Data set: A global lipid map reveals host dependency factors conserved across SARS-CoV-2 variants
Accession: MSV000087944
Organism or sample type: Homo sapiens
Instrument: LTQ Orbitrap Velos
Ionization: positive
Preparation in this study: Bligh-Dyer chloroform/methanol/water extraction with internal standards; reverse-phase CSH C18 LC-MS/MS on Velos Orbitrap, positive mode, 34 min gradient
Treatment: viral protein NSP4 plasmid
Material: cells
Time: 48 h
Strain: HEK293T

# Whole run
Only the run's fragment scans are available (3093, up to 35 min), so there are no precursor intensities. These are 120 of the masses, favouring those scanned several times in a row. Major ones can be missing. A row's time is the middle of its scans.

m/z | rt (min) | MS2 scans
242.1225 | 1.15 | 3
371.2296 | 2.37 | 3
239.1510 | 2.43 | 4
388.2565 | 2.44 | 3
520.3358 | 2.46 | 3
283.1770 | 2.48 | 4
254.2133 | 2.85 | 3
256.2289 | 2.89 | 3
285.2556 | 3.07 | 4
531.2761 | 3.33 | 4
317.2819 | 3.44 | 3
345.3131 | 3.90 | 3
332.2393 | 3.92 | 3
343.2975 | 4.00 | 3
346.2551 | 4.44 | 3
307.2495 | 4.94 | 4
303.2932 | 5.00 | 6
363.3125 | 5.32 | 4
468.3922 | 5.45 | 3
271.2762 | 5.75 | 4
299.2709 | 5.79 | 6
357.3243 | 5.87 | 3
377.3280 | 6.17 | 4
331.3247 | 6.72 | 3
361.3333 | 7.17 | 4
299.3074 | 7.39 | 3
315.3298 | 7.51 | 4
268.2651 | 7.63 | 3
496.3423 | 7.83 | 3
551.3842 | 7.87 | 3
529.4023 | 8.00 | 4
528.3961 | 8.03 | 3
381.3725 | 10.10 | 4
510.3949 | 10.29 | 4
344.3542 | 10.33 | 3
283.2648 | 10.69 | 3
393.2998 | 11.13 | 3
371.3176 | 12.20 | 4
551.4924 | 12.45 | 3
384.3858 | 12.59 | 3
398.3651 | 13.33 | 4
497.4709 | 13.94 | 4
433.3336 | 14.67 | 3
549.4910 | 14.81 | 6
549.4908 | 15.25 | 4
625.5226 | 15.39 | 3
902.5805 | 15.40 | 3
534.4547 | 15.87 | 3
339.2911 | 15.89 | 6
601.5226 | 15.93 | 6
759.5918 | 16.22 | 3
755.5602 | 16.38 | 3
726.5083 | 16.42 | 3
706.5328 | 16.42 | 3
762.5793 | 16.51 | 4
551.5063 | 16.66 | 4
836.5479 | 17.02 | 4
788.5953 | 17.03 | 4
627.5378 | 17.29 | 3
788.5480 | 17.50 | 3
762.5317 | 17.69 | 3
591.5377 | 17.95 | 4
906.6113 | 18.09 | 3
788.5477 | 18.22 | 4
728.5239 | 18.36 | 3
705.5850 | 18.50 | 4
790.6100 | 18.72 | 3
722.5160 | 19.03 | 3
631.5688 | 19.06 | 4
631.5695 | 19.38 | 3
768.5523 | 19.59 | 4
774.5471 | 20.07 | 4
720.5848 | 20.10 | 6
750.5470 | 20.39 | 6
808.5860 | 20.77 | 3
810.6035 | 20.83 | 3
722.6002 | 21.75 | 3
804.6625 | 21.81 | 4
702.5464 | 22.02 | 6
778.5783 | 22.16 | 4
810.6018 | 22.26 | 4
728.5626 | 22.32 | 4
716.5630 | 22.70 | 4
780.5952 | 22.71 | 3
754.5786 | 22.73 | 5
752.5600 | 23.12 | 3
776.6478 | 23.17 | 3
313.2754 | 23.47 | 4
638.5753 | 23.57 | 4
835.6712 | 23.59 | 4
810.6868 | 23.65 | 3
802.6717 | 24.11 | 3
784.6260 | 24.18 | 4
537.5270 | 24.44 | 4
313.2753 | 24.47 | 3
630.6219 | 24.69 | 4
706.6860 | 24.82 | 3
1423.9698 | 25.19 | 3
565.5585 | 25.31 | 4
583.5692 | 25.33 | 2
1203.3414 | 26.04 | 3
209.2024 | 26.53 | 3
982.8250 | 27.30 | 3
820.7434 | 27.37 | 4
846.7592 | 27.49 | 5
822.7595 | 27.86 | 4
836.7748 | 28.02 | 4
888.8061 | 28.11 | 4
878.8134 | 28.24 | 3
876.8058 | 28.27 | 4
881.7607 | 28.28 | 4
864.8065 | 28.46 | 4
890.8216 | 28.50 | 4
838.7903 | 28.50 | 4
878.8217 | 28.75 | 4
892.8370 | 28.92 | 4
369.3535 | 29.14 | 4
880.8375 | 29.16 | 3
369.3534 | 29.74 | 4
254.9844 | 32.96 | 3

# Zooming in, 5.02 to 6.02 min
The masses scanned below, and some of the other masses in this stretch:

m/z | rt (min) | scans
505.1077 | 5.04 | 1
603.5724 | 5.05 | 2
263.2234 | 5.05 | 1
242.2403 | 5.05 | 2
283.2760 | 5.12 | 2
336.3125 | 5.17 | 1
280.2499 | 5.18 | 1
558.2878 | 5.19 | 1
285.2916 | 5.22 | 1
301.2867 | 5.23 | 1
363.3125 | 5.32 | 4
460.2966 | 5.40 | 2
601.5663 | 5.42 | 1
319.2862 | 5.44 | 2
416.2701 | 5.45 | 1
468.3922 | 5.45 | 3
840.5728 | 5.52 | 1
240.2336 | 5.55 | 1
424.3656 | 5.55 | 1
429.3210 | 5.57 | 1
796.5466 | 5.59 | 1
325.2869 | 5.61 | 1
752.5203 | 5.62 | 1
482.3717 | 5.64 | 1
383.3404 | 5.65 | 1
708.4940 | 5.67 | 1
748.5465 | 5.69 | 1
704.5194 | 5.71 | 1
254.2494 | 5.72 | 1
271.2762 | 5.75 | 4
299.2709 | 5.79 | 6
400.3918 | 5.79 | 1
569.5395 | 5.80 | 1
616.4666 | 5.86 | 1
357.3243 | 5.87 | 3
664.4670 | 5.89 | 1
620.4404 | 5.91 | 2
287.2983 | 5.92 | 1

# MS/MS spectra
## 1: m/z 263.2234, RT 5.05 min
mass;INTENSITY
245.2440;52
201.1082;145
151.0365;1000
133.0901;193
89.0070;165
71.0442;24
The ion is C14H31O4+. This scan alone may not settle the call. Some main peaks are unassigned, so the spectrum may be mixed.

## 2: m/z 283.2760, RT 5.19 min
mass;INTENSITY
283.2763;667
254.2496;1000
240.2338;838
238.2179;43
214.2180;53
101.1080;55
Likely formula C17H34N2O ([M+H]+, ion C17H35N2O+).
Peak formulas, by exact mass: 101.1080 C5H13N2+ | 214.2180 C13H28NO+ | 238.2179 C15H28NO+ | 240.2338 C15H30NO+ | 254.2496 C16H32NO+ | 283.2763 precursor
Structure candidates for C17H34N2O [M+H]+, most likely first: 1-(1,4-diazepan-1-yl)dodecan-1-one, CCCCCCCCCCCC(=O)N1CCCNCC1 (0.10) | N-methyl-N-pyrrolidin-3-yldodecanamide, CCCCCCCCCCCC(=O)N(C)C1CCNC1 (0.04) | something else (0.86)

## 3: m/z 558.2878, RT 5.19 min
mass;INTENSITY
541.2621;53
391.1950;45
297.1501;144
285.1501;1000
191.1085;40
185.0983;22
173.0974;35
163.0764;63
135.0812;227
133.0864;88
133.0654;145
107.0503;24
Likely formula C34H36O6 ([M+NH4]+, ion C34H40NO6+).
Peak formulas, by exact mass: 133.0654 C9H9O+ | 135.0812 C9H11O+ | 163.0764 C10H11O2+ | 285.1501 C18H21O3+ | 297.1501 C19H21O3+ | 541.2621 C34H37O6+

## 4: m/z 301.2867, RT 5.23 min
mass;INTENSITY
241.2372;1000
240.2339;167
Ion formula probably C17H37N2O2+. Some main peaks are unassigned, so the spectrum may be mixed.

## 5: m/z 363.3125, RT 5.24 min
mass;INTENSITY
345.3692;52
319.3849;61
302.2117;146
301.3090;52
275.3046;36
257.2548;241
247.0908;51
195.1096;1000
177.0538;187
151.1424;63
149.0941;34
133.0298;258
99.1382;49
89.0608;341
The ion is C20H43O5+. This scan alone may not settle the call. Some main peaks are unassigned, so the spectrum may be mixed.

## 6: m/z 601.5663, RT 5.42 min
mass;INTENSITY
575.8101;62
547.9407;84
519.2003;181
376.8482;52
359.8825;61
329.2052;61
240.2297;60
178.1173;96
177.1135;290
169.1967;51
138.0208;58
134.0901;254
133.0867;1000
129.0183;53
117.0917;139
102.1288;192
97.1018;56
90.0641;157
Ion formula probably C34H73N4O4+. This ion alone may not settle the call.
Peak formulas, by exact mass: 97.1018 C7H13+ | 102.1288 C6H16N+ | 117.0917 C6H13O2+ | 129.0183 C5H5O4+ | 169.1967 C12H25+

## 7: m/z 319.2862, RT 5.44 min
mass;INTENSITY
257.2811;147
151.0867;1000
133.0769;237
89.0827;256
The ion is C18H39O4+. This scan alone may not settle the call. Some main peaks are unassigned, so the spectrum may be mixed.

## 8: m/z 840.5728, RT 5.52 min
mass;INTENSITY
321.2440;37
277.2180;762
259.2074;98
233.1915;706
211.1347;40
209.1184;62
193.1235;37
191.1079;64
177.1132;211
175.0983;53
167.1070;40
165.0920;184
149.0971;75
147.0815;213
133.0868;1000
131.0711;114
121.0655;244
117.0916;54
Likely formula C42H78O15 ([M+NH4]+, ion C42H82NO15+).
Peak formulas, by exact mass: 117.0916 C6H13O2+ | 121.0655 C8H9O+ | 131.0711 C6H11O3+ | 133.0868 C6H13O3+ | 147.0815 C10H11O+ | 149.0971 C10H13O+ | 165.0920 C10H13O2+ | 175.0983 C8H15O4+ | 177.1132 C8H17O4+ | 191.1079 C12H15O2+ | 209.1184 C12H17O3+ | 233.1915 C16H25O+ | 259.2074 C18H27O+ | 277.2180 C18H29O2+
Structure candidates for C42H78O15 [M+NH4]+, most likely first: Triton X-100.14, CC(C)(C)CC(C)(C)c1ccc(OCCOCCOCCOCCOCCOCCOCCOCCOCCOCCOCCOCCOCCOCCO)cc1 (0.45) | CCCCCCCCc1ccc(OCCOCCOCCOCCOCCOCCOCCOCCOCCOCCOCCOCCOCCOCCO)cc1 (0.15) | something else (0.40)

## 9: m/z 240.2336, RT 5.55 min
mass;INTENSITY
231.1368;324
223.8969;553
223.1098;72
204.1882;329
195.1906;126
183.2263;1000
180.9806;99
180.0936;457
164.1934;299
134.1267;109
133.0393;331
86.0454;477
Ion formula probably C15H30NO+. This scan alone may not settle the call. Some main peaks are unassigned, so the spectrum may be mixed.

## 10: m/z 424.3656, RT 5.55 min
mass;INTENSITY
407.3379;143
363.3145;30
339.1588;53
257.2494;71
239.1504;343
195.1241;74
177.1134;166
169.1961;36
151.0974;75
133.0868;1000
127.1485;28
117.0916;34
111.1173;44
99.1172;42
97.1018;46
[M+NH4]+ of C22H46O6; probably Laureth-5, CCCCCCCCCCCCOCCOCCOCCOCCOCCO or a near isomer. Likely class: Organooxygen compounds.
Peak formulas, by exact mass: 97.1018 C7H13+ | 99.1172 C7H15+ | 111.1173 C8H15+ | 151.0974 C6H15O4+ | 195.1241 C8H19O5+ | 239.1504 C10H23O6+ | 407.3379 C22H47O6+

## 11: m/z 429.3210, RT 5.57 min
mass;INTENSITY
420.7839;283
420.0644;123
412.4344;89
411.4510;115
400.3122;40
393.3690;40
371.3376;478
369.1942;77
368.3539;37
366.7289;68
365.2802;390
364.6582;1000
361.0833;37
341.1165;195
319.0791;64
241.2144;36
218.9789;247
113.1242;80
Appears at about the same time as scan 10, and together they fit one molecule, C22H46O6, as [M+NH4]+ there and [M+Na]+ here. The ion is then C22H46NaO6+.

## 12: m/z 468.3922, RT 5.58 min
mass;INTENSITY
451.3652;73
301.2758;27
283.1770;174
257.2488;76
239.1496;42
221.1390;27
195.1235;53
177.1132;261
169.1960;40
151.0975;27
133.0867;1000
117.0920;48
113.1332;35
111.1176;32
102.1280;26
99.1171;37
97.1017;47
[M+NH4]+ of C24H50O7; a weak lead is Hexaethylene glycol monododecyl ether, CCCCCCCCCCCCOCCOCCOCCOCCOCCOCCO or something close to it.
Peak formulas, by exact mass: 97.1017 C7H13+ | 117.0920 C6H13O2+ | 169.1960 C12H25+ | 195.1235 C8H19O5+ | 239.1496 C10H23O6+ | 257.2488 C16H33O2+ | 283.1770 C12H27O7+ | 451.3652 C24H51O7+
Structure candidates for C24H50O7 [M+NH4]+, most likely first: Hexaethylene glycol monododecyl ether, CCCCCCCCCCCCOCCOCCOCCOCCOCCOCCO (0.34) | something else (0.66)

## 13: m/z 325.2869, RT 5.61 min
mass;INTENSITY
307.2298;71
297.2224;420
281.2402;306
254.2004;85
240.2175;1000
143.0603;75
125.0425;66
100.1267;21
The ion is C19H37N2O2+. This scan alone may not settle the call.

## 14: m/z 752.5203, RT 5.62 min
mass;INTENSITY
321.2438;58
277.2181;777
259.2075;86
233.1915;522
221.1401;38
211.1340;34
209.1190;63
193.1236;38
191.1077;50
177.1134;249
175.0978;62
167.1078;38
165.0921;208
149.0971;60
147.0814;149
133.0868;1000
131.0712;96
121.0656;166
[M+NH4]+ of C38H70O13; a weak lead is CC(C)(C)CC(C)(C)c1ccc(OCCOCCOCCOCCOCCOCCOCCOCCOCCOCCOCCOCCO)cc1 or something close to it.
Peak formulas, by exact mass: 121.0656 C8H9O+ | 131.0712 C6H11O3+ | 133.0868 C6H13O3+ | 147.0814 C10H11O+ | 149.0971 C10H13O+ | 165.0921 C10H13O2+ | 175.0978 C8H15O4+ | 177.1134 C8H17O4+ | 191.1077 C12H15O2+ | 209.1190 C12H17O3+ | 233.1915 C16H25O+ | 259.2075 C18H27O+ | 277.2181 C18H29O2+ | 321.2438 C20H33O3+
Structure candidates for C38H70O13 [M+NH4]+, most likely first: CC(C)(C)CC(C)(C)c1ccc(OCCOCCOCCOCCOCCOCCOCCOCCOCCOCCOCCOCCO)cc1 (0.42) | CCCCCCCCc1ccc(OCCOCCOCCOCCOCCOCCOCCOCCOCCOCCOCCOCCO)cc1 (0.17) | something else (0.41)

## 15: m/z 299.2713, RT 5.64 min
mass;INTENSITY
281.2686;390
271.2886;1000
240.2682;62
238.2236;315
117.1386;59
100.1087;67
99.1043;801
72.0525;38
The ion is C17H35N2O2+. This scan alone may not settle the call. Some main peaks are unassigned, so the spectrum may be mixed.

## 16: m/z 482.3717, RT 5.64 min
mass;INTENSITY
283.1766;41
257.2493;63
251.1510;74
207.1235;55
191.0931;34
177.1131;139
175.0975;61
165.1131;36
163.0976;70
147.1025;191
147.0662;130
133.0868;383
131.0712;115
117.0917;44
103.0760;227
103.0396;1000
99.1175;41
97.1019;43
Likely formula C24H48O8 ([M+NH4]+, ion C24H52NO8+).
Peak formulas, by exact mass: 97.1019 C7H13+ | 99.1175 C7H15+ | 103.0396 C4H7O3+ | 103.0760 C5H11O2+ | 117.0917 C6H13O2+ | 131.0712 C6H11O3+ | 133.0868 C6H13O3+ | 147.0662 C6H11O4+ | 147.1025 C7H15O3+ | 163.0976 C7H15O4+ | 175.0975 C8H15O4+ | 177.1131 C8H17O4+ | 207.1235 C9H19O5+ | 251.1510 C11H23O6+ | 257.2493 C16H33O2+ | 283.1766 C12H27O7+
Structure candidates for C24H48O8 [M+NH4]+, most likely first: 3,6,9,12,15,18-Hexaoxatriacontanoic acid, CCCCCCCCCCCCOCCOCCOCCOCCOCCOCC(=O)O (0.35) | something else (0.65)

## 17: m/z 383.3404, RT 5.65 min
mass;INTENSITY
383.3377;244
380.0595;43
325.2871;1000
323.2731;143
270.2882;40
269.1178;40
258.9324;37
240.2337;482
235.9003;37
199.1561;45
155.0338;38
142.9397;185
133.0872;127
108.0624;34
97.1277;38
Fragments with one fitting formula: 133.0872 C6H13O3+. Formula candidates: C21H43N4O2+, score 0.14. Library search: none.

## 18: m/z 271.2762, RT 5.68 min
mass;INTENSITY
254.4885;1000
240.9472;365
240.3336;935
The ion is C16H35N2O+. This scan alone may not settle the call. Some main peaks are unassigned, so the spectrum may be mixed.

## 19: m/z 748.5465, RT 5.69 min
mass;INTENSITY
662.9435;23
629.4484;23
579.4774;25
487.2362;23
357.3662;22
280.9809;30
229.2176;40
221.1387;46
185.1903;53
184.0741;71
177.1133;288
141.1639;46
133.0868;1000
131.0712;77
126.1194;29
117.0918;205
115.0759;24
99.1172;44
[M+NH4]+ of C36H74O14; a weak lead is CCCCCCCCCCOCCOCCOCCOCCOCCOCCOCCOCCOCCOCCOCCOCCOCCO or something close to it.
Peak formulas, by exact mass: 99.1172 C7H15+ | 117.0918 C6H13O2+ | 131.0712 C6H11O3+ | 133.0868 C6H13O3+ | 141.1639 C10H21+ | 177.1133 C8H17O4+ | 185.1903 C12H25O+

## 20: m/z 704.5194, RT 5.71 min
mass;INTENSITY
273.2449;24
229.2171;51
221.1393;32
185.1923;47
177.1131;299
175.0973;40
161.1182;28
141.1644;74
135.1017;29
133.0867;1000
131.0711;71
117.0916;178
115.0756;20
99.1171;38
[M+NH4]+ of C34H70O13; a weak lead is CCCCCCCCCCOCCOCCOCCOCCOCCOCCOCCOCCOCCOCCOCCOCCO or something close to it. Likely class: Organooxygen compounds.
Peak formulas, by exact mass: 117.0916 C6H13O2+ | 131.0711 C6H11O3+ | 133.0867 C6H13O3+ | 141.1644 C10H21+ | 175.0973 C8H15O4+ | 177.1131 C8H17O4+ | 229.2171 C14H29O2+

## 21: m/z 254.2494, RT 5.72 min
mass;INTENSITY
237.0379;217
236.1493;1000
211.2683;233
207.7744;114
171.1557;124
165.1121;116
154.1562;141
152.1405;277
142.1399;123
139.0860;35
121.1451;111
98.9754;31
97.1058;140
Ion formula probably C16H32NO+. This scan alone may not settle the call. Some main peaks are unassigned, so the spectrum may be mixed.

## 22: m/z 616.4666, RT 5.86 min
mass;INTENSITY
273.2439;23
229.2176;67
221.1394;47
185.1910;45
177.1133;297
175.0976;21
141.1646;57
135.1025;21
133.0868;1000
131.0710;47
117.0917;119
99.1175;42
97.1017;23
[M+NH4]+ of C30H62O11; a weak lead is CCCCCCCCCCOCCOCCOCCOCCOCCOCCOCCOCCOCCOCCO or something close to it.
Peak formulas, by exact mass: 99.1175 C7H15+ | 117.0917 C6H13O2+ | 131.0710 C6H11O3+ | 133.0868 C6H13O3+ | 141.1646 C10H21+ | 177.1133 C8H17O4+ | 185.1910 C12H25O+ | 221.1394 C10H21O5+ | 229.2176 C14H29O2+

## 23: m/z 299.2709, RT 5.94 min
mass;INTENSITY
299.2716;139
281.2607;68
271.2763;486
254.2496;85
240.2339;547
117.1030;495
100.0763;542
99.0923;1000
Likely formula C17H34N2O2 ([M+H]+, ion C17H35N2O2+).
Peak formulas, by exact mass: 99.0923 C5H11N2+ | 100.0763 C5H10NO+ | 117.1030 C5H13N2O+ | 240.2339 C15H30NO+ | 254.2496 C16H32NO+ | 271.2763 C16H35N2O+ | 281.2607 C17H33N2O+ | 299.2716 precursor
Structure candidates for C17H34N2O2 [M+H]+, most likely first: CCCCCCCCCCCC(=O)NCCCN(C)C=O (in silico) (0.08) | CCCCCCCCCCCC(=O)NCCCCNC=O (in silico) (0.03) | something else (0.89)

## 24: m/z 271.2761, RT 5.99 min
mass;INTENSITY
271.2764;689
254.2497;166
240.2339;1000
[M+H]+ of C16H34N2O; a weak lead is N-[3-(methylamino)propyl]dodecanamide, CCCCCCCCCCCC(=O)NCCCNC or something close to it.
Peak formulas, by exact mass: 240.2339 C15H30NO+ | 254.2497 C16H32NO+ | 271.2764 precursor

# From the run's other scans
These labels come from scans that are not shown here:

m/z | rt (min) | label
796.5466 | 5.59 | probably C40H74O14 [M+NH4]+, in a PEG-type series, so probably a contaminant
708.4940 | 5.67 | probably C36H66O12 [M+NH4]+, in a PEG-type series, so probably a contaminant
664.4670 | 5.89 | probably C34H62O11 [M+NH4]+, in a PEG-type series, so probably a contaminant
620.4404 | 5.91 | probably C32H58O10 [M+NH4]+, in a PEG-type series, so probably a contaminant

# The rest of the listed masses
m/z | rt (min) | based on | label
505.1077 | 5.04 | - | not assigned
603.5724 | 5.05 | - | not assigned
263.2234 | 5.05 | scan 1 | probably C14H31O4+ (the spectrum may be mixed), in a PEG-type series, so probably a contaminant
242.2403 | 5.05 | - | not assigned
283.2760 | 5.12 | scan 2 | probably C17H34N2O [M+H]+
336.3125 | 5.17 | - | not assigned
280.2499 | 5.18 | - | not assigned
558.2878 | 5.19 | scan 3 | probably C34H36O6 [M+NH4]+
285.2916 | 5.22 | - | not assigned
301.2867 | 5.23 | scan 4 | tentatively C17H37N2O2+ (the spectrum may be mixed)
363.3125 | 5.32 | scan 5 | probably C20H43O5+ (the spectrum may be mixed)
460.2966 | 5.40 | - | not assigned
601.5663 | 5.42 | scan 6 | tentatively C34H73N4O4+
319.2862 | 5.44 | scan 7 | probably C18H39O4+ (the spectrum may be mixed)
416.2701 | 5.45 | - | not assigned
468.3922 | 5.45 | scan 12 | tentatively Hexaethylene glycol monododecyl ether or an isomer, C24H50O7 [M+NH4]+, usually a lab contaminant
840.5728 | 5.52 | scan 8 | probably C42H78O15 [M+NH4]+, in a PEG-type series, so probably a contaminant
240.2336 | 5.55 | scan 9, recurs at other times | tentatively C15H30NO+ (the spectrum may be mixed) (perhaps background, or a peak's tail)
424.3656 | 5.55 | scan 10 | likely Laureth-5 or an isomer, C22H46O6 [M+NH4]+, usually a lab contaminant
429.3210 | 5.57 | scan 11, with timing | probably [M+Na]+ of the molecule that gives 424.3656 (likely Laureth-5 or an isomer), usually a lab contaminant
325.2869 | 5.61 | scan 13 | probably C19H37N2O2+
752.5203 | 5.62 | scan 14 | tentatively CC(C)(C)CC(C)(C)c1ccc(OCCOCCOCCOCCOCCOCCOCCOCCOCCOCCOCCOCCO)cc1 or an isomer, C38H70O13 [M+NH4]+, usually a lab contaminant
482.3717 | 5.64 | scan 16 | probably C24H48O8 [M+NH4]+
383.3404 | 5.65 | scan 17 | not assigned
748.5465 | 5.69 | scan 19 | tentatively CCCCCCCCCCOCCOCCOCCOCCOCCOCCOCCOCCOCCOCCOCCOCCOCCO or an isomer, C36H74O14 [M+NH4]+, usually a lab contaminant
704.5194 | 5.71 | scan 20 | tentatively CCCCCCCCCCOCCOCCOCCOCCOCCOCCOCCOCCOCCOCCOCCOCCO or an isomer, C34H70O13 [M+NH4]+, usually a lab contaminant
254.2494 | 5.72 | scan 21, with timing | probably [M+H-NH3]+ of the molecule that gives 271.2762 (tentatively N-[3-(methylamino)propyl]dodecanamide or an isomer), usually a lab contaminant
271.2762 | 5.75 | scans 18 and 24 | tentatively N-[3-(methylamino)propyl]dodecanamide or an isomer, C16H34N2O [M+H]+, usually a lab contaminant
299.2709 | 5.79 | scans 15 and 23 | probably C17H34N2O2 [M+H]+
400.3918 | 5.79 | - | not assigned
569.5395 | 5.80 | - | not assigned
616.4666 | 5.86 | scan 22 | tentatively CCCCCCCCCCOCCOCCOCCOCCOCCOCCOCCOCCOCCOCCO or an isomer, C30H62O11 [M+NH4]+, usually a lab contaminant
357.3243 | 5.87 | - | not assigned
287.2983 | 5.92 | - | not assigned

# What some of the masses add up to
- At 5.55 min, 2 masses probably come from one molecule, likely Laureth-5 or an isomer (C22H46O6), usually a lab contaminant: 424.3656 [M+NH4]+ and 429.3210 [M+Na]+.
- At 5.75 min, 2 masses probably come from one molecule, tentatively N-[3-(methylamino)propyl]dodecanamide or an isomer (C16H34N2O), usually a lab contaminant: 271.2762 [M+H]+ and 254.2494 [M+H-NH3]+.